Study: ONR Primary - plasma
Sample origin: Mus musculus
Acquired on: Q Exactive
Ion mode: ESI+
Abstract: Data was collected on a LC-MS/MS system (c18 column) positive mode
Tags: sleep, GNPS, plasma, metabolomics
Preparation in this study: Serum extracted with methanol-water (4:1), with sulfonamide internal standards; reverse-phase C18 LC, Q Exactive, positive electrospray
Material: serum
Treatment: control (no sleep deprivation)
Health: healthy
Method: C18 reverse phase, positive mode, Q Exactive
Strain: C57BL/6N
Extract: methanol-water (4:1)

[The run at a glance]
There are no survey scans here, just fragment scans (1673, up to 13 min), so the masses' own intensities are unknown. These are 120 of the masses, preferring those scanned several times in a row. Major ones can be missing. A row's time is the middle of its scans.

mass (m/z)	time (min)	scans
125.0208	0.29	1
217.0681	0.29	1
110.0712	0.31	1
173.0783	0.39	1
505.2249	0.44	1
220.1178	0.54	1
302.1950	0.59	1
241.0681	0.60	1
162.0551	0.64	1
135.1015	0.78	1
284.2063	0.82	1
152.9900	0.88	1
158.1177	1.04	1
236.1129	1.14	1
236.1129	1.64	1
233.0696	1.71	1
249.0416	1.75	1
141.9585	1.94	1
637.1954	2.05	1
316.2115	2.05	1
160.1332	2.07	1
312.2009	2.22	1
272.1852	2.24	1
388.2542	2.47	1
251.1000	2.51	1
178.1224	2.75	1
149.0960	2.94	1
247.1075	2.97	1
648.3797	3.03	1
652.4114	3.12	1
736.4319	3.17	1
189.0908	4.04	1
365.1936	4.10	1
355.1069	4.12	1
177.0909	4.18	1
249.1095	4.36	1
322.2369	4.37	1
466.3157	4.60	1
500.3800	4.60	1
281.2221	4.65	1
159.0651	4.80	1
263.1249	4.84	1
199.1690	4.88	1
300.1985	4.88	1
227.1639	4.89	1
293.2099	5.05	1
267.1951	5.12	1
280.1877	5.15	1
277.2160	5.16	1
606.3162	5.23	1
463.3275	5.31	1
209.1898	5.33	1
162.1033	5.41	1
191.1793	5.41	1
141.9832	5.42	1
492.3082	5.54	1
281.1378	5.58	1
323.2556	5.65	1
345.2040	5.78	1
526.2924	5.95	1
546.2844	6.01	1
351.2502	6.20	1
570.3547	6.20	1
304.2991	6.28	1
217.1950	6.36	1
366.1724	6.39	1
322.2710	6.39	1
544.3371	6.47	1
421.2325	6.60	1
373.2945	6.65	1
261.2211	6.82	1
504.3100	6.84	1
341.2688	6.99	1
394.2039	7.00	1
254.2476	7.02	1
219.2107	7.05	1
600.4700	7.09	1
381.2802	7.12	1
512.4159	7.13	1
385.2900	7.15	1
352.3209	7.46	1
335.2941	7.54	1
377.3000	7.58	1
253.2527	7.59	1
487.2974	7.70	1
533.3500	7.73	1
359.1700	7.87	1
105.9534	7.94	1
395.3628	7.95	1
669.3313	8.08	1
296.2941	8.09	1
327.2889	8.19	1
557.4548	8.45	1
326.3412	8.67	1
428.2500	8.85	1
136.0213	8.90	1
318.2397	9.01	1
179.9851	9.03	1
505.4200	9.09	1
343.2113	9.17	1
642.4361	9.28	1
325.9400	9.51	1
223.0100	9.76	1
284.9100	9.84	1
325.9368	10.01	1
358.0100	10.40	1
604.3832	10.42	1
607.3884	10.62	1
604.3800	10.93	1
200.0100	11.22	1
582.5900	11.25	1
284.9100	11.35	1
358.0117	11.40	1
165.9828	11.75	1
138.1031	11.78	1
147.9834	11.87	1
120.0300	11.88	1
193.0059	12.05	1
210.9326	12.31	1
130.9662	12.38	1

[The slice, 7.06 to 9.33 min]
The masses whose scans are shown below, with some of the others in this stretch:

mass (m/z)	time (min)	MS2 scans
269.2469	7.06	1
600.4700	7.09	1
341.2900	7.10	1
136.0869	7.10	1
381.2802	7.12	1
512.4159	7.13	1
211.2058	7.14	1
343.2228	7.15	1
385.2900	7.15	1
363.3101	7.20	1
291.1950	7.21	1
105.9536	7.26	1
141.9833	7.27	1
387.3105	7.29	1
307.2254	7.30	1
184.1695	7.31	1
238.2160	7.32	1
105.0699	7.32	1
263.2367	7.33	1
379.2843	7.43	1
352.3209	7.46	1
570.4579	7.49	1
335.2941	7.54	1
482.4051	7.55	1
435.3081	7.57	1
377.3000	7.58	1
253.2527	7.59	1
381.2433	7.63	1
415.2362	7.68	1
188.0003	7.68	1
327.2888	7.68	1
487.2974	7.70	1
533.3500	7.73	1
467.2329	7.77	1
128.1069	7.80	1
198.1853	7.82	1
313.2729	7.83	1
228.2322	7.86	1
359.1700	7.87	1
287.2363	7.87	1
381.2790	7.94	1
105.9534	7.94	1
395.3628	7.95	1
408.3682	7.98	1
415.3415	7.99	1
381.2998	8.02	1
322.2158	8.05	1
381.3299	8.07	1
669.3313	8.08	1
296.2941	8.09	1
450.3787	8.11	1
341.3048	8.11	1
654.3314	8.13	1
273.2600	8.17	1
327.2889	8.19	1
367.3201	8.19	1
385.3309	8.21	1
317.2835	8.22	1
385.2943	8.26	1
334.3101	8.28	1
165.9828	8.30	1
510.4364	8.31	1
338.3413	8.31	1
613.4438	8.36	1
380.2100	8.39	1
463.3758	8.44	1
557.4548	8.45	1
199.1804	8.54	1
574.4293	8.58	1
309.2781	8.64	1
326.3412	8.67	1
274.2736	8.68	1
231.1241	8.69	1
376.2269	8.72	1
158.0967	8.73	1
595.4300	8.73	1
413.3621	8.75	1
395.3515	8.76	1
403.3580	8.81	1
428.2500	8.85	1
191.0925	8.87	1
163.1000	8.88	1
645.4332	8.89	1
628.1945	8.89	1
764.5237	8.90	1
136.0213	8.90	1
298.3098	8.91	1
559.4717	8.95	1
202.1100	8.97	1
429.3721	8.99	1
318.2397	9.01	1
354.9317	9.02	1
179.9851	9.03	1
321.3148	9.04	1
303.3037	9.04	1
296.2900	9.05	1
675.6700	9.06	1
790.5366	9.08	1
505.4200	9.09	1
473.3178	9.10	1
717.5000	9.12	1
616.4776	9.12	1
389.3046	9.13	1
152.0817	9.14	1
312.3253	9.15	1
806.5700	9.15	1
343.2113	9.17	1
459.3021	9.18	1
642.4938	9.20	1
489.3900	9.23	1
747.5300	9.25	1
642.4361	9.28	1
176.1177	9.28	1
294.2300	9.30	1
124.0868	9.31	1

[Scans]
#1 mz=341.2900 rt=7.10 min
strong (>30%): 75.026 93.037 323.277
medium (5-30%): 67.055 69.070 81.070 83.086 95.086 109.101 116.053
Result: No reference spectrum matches. No formula scored well. Small ions: 109.101 C8H13+, 95.086 C7H11+, 83.086 C6H11+, 81.070 C6H9+, 69.070 C5H9+, 67.055 C5H7+.

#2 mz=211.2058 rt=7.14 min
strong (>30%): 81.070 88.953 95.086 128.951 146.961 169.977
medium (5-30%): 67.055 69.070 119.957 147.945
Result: The ion is C14H27O+. This scan alone may not settle the call. Much of the strong signal is not assigned to this ion.

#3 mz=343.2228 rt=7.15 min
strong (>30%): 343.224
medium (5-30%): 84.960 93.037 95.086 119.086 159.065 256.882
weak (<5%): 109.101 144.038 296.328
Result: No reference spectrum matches. No formula scored well. Small ions: 159.065 C7H11O4+, 109.101 C8H13+, 95.086 C7H11+.

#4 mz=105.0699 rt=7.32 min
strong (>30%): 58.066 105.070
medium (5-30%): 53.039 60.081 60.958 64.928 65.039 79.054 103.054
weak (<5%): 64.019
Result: Best ion formula, uncertain: C8H9+.

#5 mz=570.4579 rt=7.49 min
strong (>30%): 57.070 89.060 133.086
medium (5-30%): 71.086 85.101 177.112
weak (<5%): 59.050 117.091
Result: Tentatively CCCCCCCCCCCCCOCCOCCOCCOCCOCCOCCOCCOCCO or a related isomer (C29H60O9, [M+NH4]+).
Peaks: 57.070 C4H9+ | 59.050 C3H7O+ | 71.086 C5H11+ | 85.101 C6H13+ | 89.060 C4H9O2+ | 117.091 C6H13O2+ | 133.086 C6H13O3+ | 177.112 C8H17O4+
Possible structures for C29H60O9 [M+NH4]+ (probability): CCCCCCCCCCCCCOCCOCCOCCOCCOCCOCCOCCOCCO, p=39% | CC(C)CCCCCCCCCCOCCOCCOCCOCCOCCOCCOCCOCCO, p=10% | not listed, p=51%

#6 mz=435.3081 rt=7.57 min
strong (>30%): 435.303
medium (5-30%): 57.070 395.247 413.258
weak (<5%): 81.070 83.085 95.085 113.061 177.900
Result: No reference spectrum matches. No formula scored well. Small ions: 95.085 C7H11+, 83.085 C6H11+, 81.070 C6H9+, 57.070 C4H9+.

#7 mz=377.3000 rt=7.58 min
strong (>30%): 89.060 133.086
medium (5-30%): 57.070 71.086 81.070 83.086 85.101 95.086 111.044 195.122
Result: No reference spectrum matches. Tentative formulas, best first: C19H41N2O5+ 0.33. Small ions: 133.086 C6H13O3+, 111.044 C6H7O2+, 95.086 C7H11+, 89.060 C4H9O2+, 85.101 C6H13+, 83.086 C6H11+, 81.070 C6H9+, 71.086 C5H11+, 57.070 C4H9+. Commonly read as 133.086 (polyethylene glycol unit), 89.060 (polyethylene glycol unit), though other structures fit.

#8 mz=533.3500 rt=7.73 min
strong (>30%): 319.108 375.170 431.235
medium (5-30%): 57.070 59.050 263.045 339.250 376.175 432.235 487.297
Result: Best ion formula, uncertain: C30H50N2O4P+. This ion alone may not settle the call.
Peaks: 57.070 C4H9+ | 59.050 C3H7O+ | 319.108 C17H20O4P+ | 431.235 C25H36O4P+ | 487.297 C29H44O4P+ loss of CH6N2

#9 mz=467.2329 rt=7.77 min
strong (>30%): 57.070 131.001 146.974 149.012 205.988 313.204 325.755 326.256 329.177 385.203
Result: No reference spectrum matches. No formula scored well. Small ions: 57.070 C4H9+.

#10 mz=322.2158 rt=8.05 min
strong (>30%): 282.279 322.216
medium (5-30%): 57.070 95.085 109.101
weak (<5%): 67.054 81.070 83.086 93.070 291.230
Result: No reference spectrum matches. No formula scored well. Small ions: 109.101 C8H13+, 95.085 C7H11+, 93.070 C7H9+, 83.086 C6H11+, 81.070 C6H9+, 67.054 C5H7+, 57.070 C4H9+.

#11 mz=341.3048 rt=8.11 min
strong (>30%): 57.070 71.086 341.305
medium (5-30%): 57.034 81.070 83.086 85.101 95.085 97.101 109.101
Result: The ion is C21H41O3+. Likely class: Glycerolipids.
Peaks: 57.034 C3H5O+ | 57.070 C4H9+ | 71.086 C5H11+ | 81.070 C6H9+ | 83.086 C6H11+ | 85.101 C6H13+ | 95.085 C7H11+ | 97.101 C7H13+ | 109.101 C8H13+ | 341.305 precursor

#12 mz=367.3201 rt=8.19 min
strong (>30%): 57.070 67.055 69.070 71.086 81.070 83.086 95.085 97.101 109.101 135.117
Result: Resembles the [M+H]+ spectrum of FA 22:1 (m/z 339.3258); the precursor differs by +CO. That gives C23H42O3 ([M+H]+).
Peaks: 57.070 C4H9+ | 67.055 C5H7+ | 69.070 C5H9+ | 71.086 C5H11+ | 81.070 C6H9+ | 83.086 C6H11+ | 95.085 C7H11+ | 97.101 C7H13+ | 109.101 C8H13+ | 135.117 C10H15+

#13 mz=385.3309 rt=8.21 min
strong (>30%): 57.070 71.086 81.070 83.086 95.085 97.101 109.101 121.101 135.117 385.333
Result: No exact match. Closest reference: FA 22:1 ([M+H]+ 339.3258), shifted by +46.0055 (+CH2O2). That gives C23H44O4 ([M+H]+). Treat the relationship as a lead only.
Peaks: 57.070 C4H9+ | 71.086 C5H11+ | 81.070 C6H9+ | 83.086 C6H11+ | 95.085 C7H11+ | 97.101 C7H13+ | 109.101 C8H13+ | 121.101 C9H13+ | 135.117 C10H15+ | 385.333 precursor

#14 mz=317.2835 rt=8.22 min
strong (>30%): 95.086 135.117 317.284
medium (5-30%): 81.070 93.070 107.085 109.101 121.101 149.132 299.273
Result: The ion is C22H37O+.
Peaks: 81.070 C6H9+ | 93.070 C7H9+ | 95.086 C7H11+ | 107.085 C8H11+ | 109.101 C8H13+ | 121.101 C9H13+ | 135.117 C10H15+ | 149.132 C11H17+ | 299.273 C22H35+ loss of H2O | 317.284 precursor

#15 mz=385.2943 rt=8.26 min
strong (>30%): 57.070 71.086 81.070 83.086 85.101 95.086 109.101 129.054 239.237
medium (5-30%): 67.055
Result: The ion is C22H41O5+.
Peaks: 57.070 C4H9+ | 67.055 C5H7+ | 71.086 C5H11+ | 81.070 C6H9+ | 83.086 C6H11+ | 85.101 C6H13+ | 95.086 C7H11+ | 109.101 C8H13+ | 129.054 C6H9O3+ | 239.237 C16H31O+

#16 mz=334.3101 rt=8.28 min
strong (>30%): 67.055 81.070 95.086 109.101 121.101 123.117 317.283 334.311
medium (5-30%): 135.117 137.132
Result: The ion is C22H40NO+. Likely class: Fatty Acyls.
Peaks: 67.055 C5H7+ | 81.070 C6H9+ | 95.086 C7H11+ | 109.101 C8H13+ | 121.101 C9H13+ | 123.117 C9H15+ | 135.117 C10H15+ | 137.132 C10H17+ | 317.283 C22H37O+ loss of NH3 | 334.311 precursor

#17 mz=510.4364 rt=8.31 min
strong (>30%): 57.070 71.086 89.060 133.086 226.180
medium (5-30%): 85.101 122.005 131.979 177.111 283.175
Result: The ion is C27H60NO7+.
Peaks: 57.070 C4H9+ | 71.086 C5H11+ | 85.101 C6H13+ | 226.180 C13H24NO2+ | 283.175 C12H27O7+

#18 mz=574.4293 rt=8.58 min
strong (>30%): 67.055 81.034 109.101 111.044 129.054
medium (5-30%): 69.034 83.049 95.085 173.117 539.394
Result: C31H60NO8+; most likely C31H56O8 as [M+NH4]+. No structure assigned.
Peaks: 67.055 C5H7+ | 69.034 C4H5O+ | 81.034 C5H5O+ | 83.049 C5H7O+ | 95.085 C7H11+ | 109.101 C8H13+ | 111.044 C6H7O2+ | 129.054 C6H9O3+ | 173.117 C9H17O3+ | 539.394 C31H55O7+ loss of H2O + NH3

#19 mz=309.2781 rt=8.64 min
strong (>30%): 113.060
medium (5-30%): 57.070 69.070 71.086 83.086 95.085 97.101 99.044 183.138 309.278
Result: The ion is C20H37O2+.
Peaks: 57.070 C4H9+ | 69.070 C5H9+ | 71.086 C5H11+ | 83.086 C6H11+ | 95.085 C7H11+ | 97.101 C7H13+ | 99.044 C5H7O2+ | 113.060 C6H9O2+ | 183.138 C11H19O2+ | 309.278 precursor

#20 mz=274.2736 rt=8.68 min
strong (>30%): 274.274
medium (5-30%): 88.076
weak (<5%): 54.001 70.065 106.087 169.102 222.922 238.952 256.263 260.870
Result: The ion is C16H36NO2+.
Peaks: 70.065 C4H8N+ | 88.076 C4H10NO+ | 106.087 C4H12NO2+ | 256.263 C16H34NO+ loss of H2O | 274.274 precursor

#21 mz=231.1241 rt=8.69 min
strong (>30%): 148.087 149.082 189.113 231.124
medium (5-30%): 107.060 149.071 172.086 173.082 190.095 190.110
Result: The ion is C12H15N4O+.
Peaks: 107.060 C6H7N2+ | 148.087 C8H10N3+ loss of C4H5NO | 149.071 C8H9N2O+ loss of C4H6N2 | 149.082 C7H9N4+ loss of C5H6O | 172.086 C10H10N3+ loss of C2H5NO | 173.082 C9H9N4+ loss of C3H6O | 189.113 C10H13N4+ loss of C2H2O | 190.110 C11H14N2O+• | 231.124 precursor

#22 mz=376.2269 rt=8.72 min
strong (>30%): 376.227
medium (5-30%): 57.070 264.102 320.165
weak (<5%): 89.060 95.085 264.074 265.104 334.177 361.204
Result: The ion is C25H30NO2+.
Peaks: 57.070 C4H9+ | 95.085 C7H11+ | 264.102 C17H14NO2+ | 320.165 C21H22NO2+ loss of C4H8 | 376.227 precursor

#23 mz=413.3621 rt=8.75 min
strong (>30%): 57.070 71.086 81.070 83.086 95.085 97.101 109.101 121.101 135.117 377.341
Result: C25H49O4+; most likely C25H48O4 as [M+H]+. No structure assigned.
Peaks: 57.070 C4H9+ | 71.086 C5H11+ | 81.070 C6H9+ | 83.086 C6H11+ | 95.085 C7H11+ | 97.101 C7H13+ | 109.101 C8H13+ | 121.101 C9H13+ | 135.117 C10H15+ | 377.341 C25H45O2+ loss of 2 H2O
Possible structures for C25H48O4 [M+H]+ (probability): Pentacosanedioic acid, O=C(O)CCCCCCCCCCCCCCCCCCCCCCCC(=O)O, p=44% | 2,2,4-tri(propan-2-yl)hexadecanedioic acid, CC(C)C(CCCCCCCCCCCC(=O)O)CC(C(=O)O)(C(C)C)C(C)C, p=3% | not listed, p=53%

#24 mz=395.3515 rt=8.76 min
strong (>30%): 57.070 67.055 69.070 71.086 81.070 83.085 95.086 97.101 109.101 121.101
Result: Elutes with scan 23, and the two masses fit one molecule, C25H48O4, as [M+H]+ there and [M+H-H2O]+ here. That would make the ion C25H47O3+.
Peaks: 57.070 C4H9+ | 67.055 C5H7+ | 69.070 C5H9+ | 71.086 C5H11+ | 81.070 C6H9+ | 83.085 C6H11+ | 95.086 C7H11+ | 97.101 C7H13+ | 109.101 C8H13+ | 121.101 C9H13+

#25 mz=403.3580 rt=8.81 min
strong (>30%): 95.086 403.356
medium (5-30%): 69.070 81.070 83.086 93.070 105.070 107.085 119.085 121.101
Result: The ion is C27H47O2+.
Peaks: 69.070 C5H9+ | 81.070 C6H9+ | 83.086 C6H11+ | 93.070 C7H9+ | 95.086 C7H11+ | 105.070 C8H9+ | 107.085 C8H11+ | 119.085 C9H11+ | 121.101 C9H13+ | 403.356 precursor

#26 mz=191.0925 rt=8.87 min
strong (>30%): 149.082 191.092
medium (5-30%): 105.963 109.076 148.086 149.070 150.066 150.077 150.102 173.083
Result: The ion is C9H11N4O+.
Peaks: 109.076 C6H9N2+ loss of C3H2N2O | 148.086 C8H10N3+ loss of HNCO | 149.070 C8H9N2O+ loss of CH2N2 | 149.082 C7H9N4+ loss of C2H2O | 150.066 C7H8N3O+ loss of C2H3N | 173.083 C9H9N4+ loss of H2O | 191.092 precursor

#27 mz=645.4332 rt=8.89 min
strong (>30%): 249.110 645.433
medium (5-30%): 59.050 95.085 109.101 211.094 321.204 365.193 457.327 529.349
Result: C36H62NaO8+; most likely C36H62O8 as [M+Na]+. No structure assigned.
Peaks: 59.050 C3H7O+ | 95.085 C7H11+ | 109.101 C8H13+ | 211.094 C9H16NaO4+ | 249.110 C12H18NaO4+ | 321.204 C17H30NaO4+ | 365.193 C18H30NaO6+ | 457.327 C27H46NaO4+ | 529.349 C30H50NaO6+ | 645.433 precursor

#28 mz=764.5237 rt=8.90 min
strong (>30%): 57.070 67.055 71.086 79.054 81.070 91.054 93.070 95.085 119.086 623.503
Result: Lipid: PE 38:6 (C43H74NO8P, [M+H]+).
Peaks: 57.070 C4H9+ | 67.055 C5H7+ | 71.086 C5H11+ | 79.054 C6H7+ | 81.070 C6H9+ | 91.054 C7H7+ | 93.070 C7H9+ | 95.085 C7H11+ | 119.086 C9H11+ | 623.503 C41H67O4+

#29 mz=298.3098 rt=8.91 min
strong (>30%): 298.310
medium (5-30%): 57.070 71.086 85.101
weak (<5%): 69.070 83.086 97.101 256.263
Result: The ion is C19H40NO+.
Peaks: 57.070 C4H9+ | 69.070 C5H9+ | 71.086 C5H11+ | 83.086 C6H11+ | 85.101 C6H13+ | 97.101 C7H13+ | 256.263 C16H34NO+ loss of C3H6 | 298.310 precursor

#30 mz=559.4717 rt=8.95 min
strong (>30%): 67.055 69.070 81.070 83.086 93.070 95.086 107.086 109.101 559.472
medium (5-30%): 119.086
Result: Best ion formula, uncertain: C36H63O4+.
Peaks: 67.055 C5H7+ | 69.070 C5H9+ | 81.070 C6H9+ | 83.086 C6H11+ | 93.070 C7H9+ | 95.086 C7H11+ | 107.086 C8H11+ | 109.101 C8H13+ | 119.086 C9H11+ | 559.472 precursor

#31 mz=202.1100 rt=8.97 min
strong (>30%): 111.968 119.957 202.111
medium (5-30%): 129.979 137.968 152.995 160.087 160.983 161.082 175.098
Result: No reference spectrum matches. No formula scored well. Small ions: 161.082 C8H9N4+, 160.087 C9H10N3+.

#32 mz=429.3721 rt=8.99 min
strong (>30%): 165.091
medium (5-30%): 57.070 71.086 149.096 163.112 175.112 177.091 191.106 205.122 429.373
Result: The ion is C29H49O2+. Likely class: Prenol lipids.
Peaks: 57.070 C4H9+ | 71.086 C5H11+ | 149.096 C10H13O+ | 163.112 C11H15O+ | 165.091 C10H13O2+ | 175.112 C12H15O+ | 177.091 C11H13O2+ | 191.106 C12H15O2+ | 205.122 C13H17O2+ | 429.373 precursor

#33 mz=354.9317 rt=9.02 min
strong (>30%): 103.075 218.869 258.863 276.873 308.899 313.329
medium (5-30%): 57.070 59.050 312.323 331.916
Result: Likely inorganic or metal-containing ion. This scan alone may not settle the call.

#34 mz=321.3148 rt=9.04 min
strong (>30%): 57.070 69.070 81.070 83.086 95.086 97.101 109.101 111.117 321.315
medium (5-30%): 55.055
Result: The ion is C22H41O+. Likely class: Fatty Acyls.
Peaks: 55.055 C4H7+ | 57.070 C4H9+ | 69.070 C5H9+ | 81.070 C6H9+ | 83.086 C6H11+ | 95.086 C7H11+ | 97.101 C7H13+ | 109.101 C8H13+ | 111.117 C8H15+ | 321.315 precursor

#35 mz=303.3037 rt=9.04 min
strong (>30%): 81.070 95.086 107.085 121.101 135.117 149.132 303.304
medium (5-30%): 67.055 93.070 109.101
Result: The ion is C22H39+.
Peaks: 67.055 C5H7+ | 81.070 C6H9+ | 93.070 C7H9+ | 95.086 C7H11+ | 107.085 C8H11+ | 109.101 C8H13+ | 121.101 C9H13+ | 135.117 C10H15+ | 149.132 C11H17+ | 303.304 precursor
Possible structures for C22H40O [M+H-H2O]+ (probability): 2-ethyl-3-[(2Z,5Z)-octadeca-2,5-dienyl]oxirane, CCCCCCCCCCCCC=CCC=CCC1OC1CC, p=5% | CCC=CCC=CCC=CC(O)CCCCCCCCCCC (in silico), p=3% | 2-dodecyl-3-[(2Z,5Z)-octa-2,5-dienyl]oxirane, CCC=CCC=CCC1OC1CCCCCCCCCCCC, p=3% | not listed, p=89%

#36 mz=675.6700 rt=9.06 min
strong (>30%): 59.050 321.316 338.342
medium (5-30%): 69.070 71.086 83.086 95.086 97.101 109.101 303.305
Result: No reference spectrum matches. No formula scored well. Small ions: 109.101 C8H13+, 97.101 C7H13+, 95.086 C7H11+, 83.086 C6H11+, 71.086 C5H11+, 69.070 C5H9+, 59.050 C3H7O+.

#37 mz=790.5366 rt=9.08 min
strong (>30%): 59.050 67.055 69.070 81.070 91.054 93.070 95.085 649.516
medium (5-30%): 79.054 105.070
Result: Fragments are those of a phosphatidylethanolamine. Mass fits PE 40:7, C45H76NO8P, as [M+H]+.
Peaks: 59.050 C3H7O+ | 67.055 C5H7+ | 69.070 C5H9+ | 79.054 C6H7+ | 81.070 C6H9+ | 91.054 C7H7+ | 93.070 C7H9+ | 95.085 C7H11+ | 105.070 C8H9+

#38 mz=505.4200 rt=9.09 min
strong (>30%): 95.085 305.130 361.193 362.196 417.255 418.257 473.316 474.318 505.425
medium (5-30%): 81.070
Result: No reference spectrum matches. No formula scored well. Small ions: 95.085 C7H11+, 81.070 C6H9+.

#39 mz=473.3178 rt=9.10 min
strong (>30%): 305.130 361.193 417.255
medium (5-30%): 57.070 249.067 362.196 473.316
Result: C29H46O3P+; most likely C29H45O3P as [M+H]+. No structure assigned. Likely class: Benzene and substituted derivatives.
Peaks: 57.070 C4H9+ | 249.067 C13H14O3P+ | 305.130 C17H22O3P+ | 361.193 C21H30O3P+ | 417.255 C25H38O3P+ loss of C4H8 | 473.316 precursor
Possible structures for C29H45O3P [M+H]+ (probability): CC(C)(C)c1ccc(OP(C)(=O)Oc2ccc(C(C)(C)C)cc2C(C)(C)C)c(C(C)(C)C)c1, p=25% | bis(2,4-ditert-butylphenyl) methyl phosphite, COP(Oc1ccc(C(C)(C)C)cc1C(C)(C)C)Oc1ccc(C(C)(C)C)cc1C(C)(C)C, p=14% | Cc1cc(C(C)(C)C)c(OP(O)Oc2ccc(C(C)(C)C)cc2C(C)(C)C)c(C(C)(C)C)c1, p=11% | not listed, p=50%

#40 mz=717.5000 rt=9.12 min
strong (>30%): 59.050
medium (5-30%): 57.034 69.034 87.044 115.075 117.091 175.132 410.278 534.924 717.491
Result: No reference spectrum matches. No formula scored well. Small ions: 117.091 C6H13O2+, 115.075 C6H11O2+, 87.044 C4H7O2+, 69.034 C4H5O+, 59.050 C3H7O+, 57.034 C3H5O+.

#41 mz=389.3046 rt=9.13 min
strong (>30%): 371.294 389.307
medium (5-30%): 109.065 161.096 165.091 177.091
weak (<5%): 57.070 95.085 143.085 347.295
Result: The ion is C25H41O3+.
Peaks: 57.070 C4H9+ | 95.085 C7H11+ | 109.065 C7H9O+ | 143.085 C11H11+ | 161.096 C11H13O+ | 165.091 C10H13O2+ | 177.091 C11H13O2+ | 347.295 C23H39O2+ loss of C2H2O | 371.294 C25H39O2+ loss of H2O | 389.307 precursor

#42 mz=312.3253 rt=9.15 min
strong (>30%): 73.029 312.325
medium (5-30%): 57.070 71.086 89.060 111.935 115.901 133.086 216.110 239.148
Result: Best ion formula, uncertain: C20H42NO+. This scan alone may not settle the call.

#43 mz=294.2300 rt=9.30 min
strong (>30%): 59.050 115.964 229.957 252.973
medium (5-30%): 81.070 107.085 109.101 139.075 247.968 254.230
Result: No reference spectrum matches. No formula scored well. Small ions: 81.070 C6H9+, 59.050 C3H7O+.

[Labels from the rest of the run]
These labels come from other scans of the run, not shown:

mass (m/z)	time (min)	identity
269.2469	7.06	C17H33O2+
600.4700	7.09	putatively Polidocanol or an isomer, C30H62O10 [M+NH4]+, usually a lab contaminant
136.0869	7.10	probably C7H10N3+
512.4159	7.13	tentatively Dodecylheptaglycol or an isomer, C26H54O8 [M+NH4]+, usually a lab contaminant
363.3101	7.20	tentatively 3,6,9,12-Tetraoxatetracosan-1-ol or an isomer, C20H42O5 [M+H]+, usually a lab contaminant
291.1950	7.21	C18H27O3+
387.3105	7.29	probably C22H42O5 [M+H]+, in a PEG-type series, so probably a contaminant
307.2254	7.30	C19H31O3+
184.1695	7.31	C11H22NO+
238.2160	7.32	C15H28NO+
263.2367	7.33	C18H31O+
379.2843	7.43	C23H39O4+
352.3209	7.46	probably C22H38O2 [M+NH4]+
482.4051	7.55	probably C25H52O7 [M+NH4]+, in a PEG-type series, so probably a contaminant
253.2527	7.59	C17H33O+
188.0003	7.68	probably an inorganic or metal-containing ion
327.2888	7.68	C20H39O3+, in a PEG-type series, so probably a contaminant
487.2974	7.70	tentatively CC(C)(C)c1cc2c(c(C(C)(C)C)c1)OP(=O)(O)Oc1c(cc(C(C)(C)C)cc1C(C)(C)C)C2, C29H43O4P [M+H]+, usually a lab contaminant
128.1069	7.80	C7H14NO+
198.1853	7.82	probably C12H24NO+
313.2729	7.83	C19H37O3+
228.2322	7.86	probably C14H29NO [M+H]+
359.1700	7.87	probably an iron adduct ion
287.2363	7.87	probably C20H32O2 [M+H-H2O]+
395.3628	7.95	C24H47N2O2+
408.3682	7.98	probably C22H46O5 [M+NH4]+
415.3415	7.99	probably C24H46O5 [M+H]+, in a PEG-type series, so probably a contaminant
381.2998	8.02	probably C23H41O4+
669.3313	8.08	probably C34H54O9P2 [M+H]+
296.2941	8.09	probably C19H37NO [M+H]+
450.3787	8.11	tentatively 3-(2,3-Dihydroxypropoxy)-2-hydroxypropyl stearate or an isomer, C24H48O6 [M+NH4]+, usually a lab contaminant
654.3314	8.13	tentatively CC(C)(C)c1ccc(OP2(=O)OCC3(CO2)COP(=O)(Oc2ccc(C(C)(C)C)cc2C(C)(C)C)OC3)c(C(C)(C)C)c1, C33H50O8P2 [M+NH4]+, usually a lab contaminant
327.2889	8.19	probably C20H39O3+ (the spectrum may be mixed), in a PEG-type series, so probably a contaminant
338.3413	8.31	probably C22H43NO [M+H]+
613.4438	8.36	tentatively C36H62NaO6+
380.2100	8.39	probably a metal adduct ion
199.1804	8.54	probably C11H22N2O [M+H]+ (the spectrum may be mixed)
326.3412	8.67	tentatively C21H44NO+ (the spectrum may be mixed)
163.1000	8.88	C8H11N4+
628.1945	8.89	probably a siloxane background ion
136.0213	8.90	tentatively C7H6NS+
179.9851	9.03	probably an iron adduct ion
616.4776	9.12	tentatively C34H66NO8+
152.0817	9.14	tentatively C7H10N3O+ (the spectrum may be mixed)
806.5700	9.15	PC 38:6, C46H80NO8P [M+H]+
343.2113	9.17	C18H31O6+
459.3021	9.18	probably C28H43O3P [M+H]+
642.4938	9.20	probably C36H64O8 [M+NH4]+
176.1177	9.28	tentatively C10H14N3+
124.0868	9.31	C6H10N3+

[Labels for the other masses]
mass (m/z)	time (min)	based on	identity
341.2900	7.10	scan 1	unlabelled
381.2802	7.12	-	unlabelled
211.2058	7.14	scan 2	probably C14H27O+ (the spectrum may be mixed), in a PEG-type series, so probably a contaminant
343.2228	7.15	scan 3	unlabelled
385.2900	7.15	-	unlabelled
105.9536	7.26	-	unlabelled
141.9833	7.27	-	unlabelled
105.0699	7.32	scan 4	tentatively C8H9+
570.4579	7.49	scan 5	tentatively CCCCCCCCCCCCCOCCOCCOCCOCCOCCOCCOCCOCCO or an isomer, C29H60O9 [M+NH4]+, usually a lab contaminant
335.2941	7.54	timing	probably [M+H]+ of the molecule that gives 352.3209 (C22H38O2)
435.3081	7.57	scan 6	unlabelled
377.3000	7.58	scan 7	unlabelled
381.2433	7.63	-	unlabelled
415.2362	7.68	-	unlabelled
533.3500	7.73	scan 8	tentatively C30H50N2O4P+
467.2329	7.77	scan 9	unlabelled
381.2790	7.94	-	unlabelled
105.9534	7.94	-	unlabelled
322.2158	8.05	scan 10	unlabelled
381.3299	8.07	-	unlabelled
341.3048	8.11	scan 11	C21H41O3+
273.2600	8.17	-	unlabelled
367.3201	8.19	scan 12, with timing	probably [M+H-H2O]+ of the molecule that gives 385.3309 (C23H44O4)
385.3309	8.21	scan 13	probably C23H44O4 [M+H]+
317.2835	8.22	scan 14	C22H37O+
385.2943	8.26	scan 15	C22H41O5+
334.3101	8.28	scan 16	C22H40NO+
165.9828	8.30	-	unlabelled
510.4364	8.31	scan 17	C27H60NO7+
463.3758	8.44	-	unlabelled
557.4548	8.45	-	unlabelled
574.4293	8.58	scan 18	probably C31H56O8 [M+NH4]+
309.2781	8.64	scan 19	C20H37O2+
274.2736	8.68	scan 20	C16H36NO2+
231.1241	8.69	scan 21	C12H15N4O+
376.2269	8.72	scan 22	C25H30NO2+
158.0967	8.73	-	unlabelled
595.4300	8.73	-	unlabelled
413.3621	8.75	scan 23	probably C25H48O4 [M+H]+
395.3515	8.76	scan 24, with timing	probably [M+H-H2O]+ of the molecule that gives 413.3621 (C25H48O4)
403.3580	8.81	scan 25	C27H47O2+
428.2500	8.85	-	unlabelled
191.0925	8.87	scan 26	C9H11N4O+
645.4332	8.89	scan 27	probably C36H62O8 [M+Na]+
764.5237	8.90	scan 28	PE 38:6, C43H74NO8P [M+H]+
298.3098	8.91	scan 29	C19H40NO+
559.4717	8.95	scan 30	tentatively C36H63O4+
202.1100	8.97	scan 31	unlabelled
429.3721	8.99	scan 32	C29H49O2+
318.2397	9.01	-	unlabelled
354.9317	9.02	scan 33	probably an inorganic or metal-containing ion
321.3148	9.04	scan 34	C22H41O+
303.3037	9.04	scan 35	C22H39+
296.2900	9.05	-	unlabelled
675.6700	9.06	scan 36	unlabelled
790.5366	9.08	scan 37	PE 40:7, C45H76NO8P [M+H]+
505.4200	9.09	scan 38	unlabelled
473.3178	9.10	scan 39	probably C29H45O3P [M+H]+
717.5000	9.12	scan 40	unlabelled
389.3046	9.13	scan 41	C25H41O3+
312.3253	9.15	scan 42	tentatively C20H42NO+
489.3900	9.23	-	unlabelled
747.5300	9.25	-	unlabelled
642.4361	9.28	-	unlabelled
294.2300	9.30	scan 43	unlabelled

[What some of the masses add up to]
- At 7.46 min, 2 masses probably come from one molecule, C22H38O2: 352.3209 [M+NH4]+ and 335.2941 [M+H]+.
- At 8.21 min, 2 masses probably come from one molecule, C23H44O4: 385.3309 [M+H]+ and 367.3201 [M+H-H2O]+.
- At 8.75 min, 2 masses probably come from one molecule, C25H48O4: 413.3621 [M+H]+ and 395.3515 [M+H-H2O]+.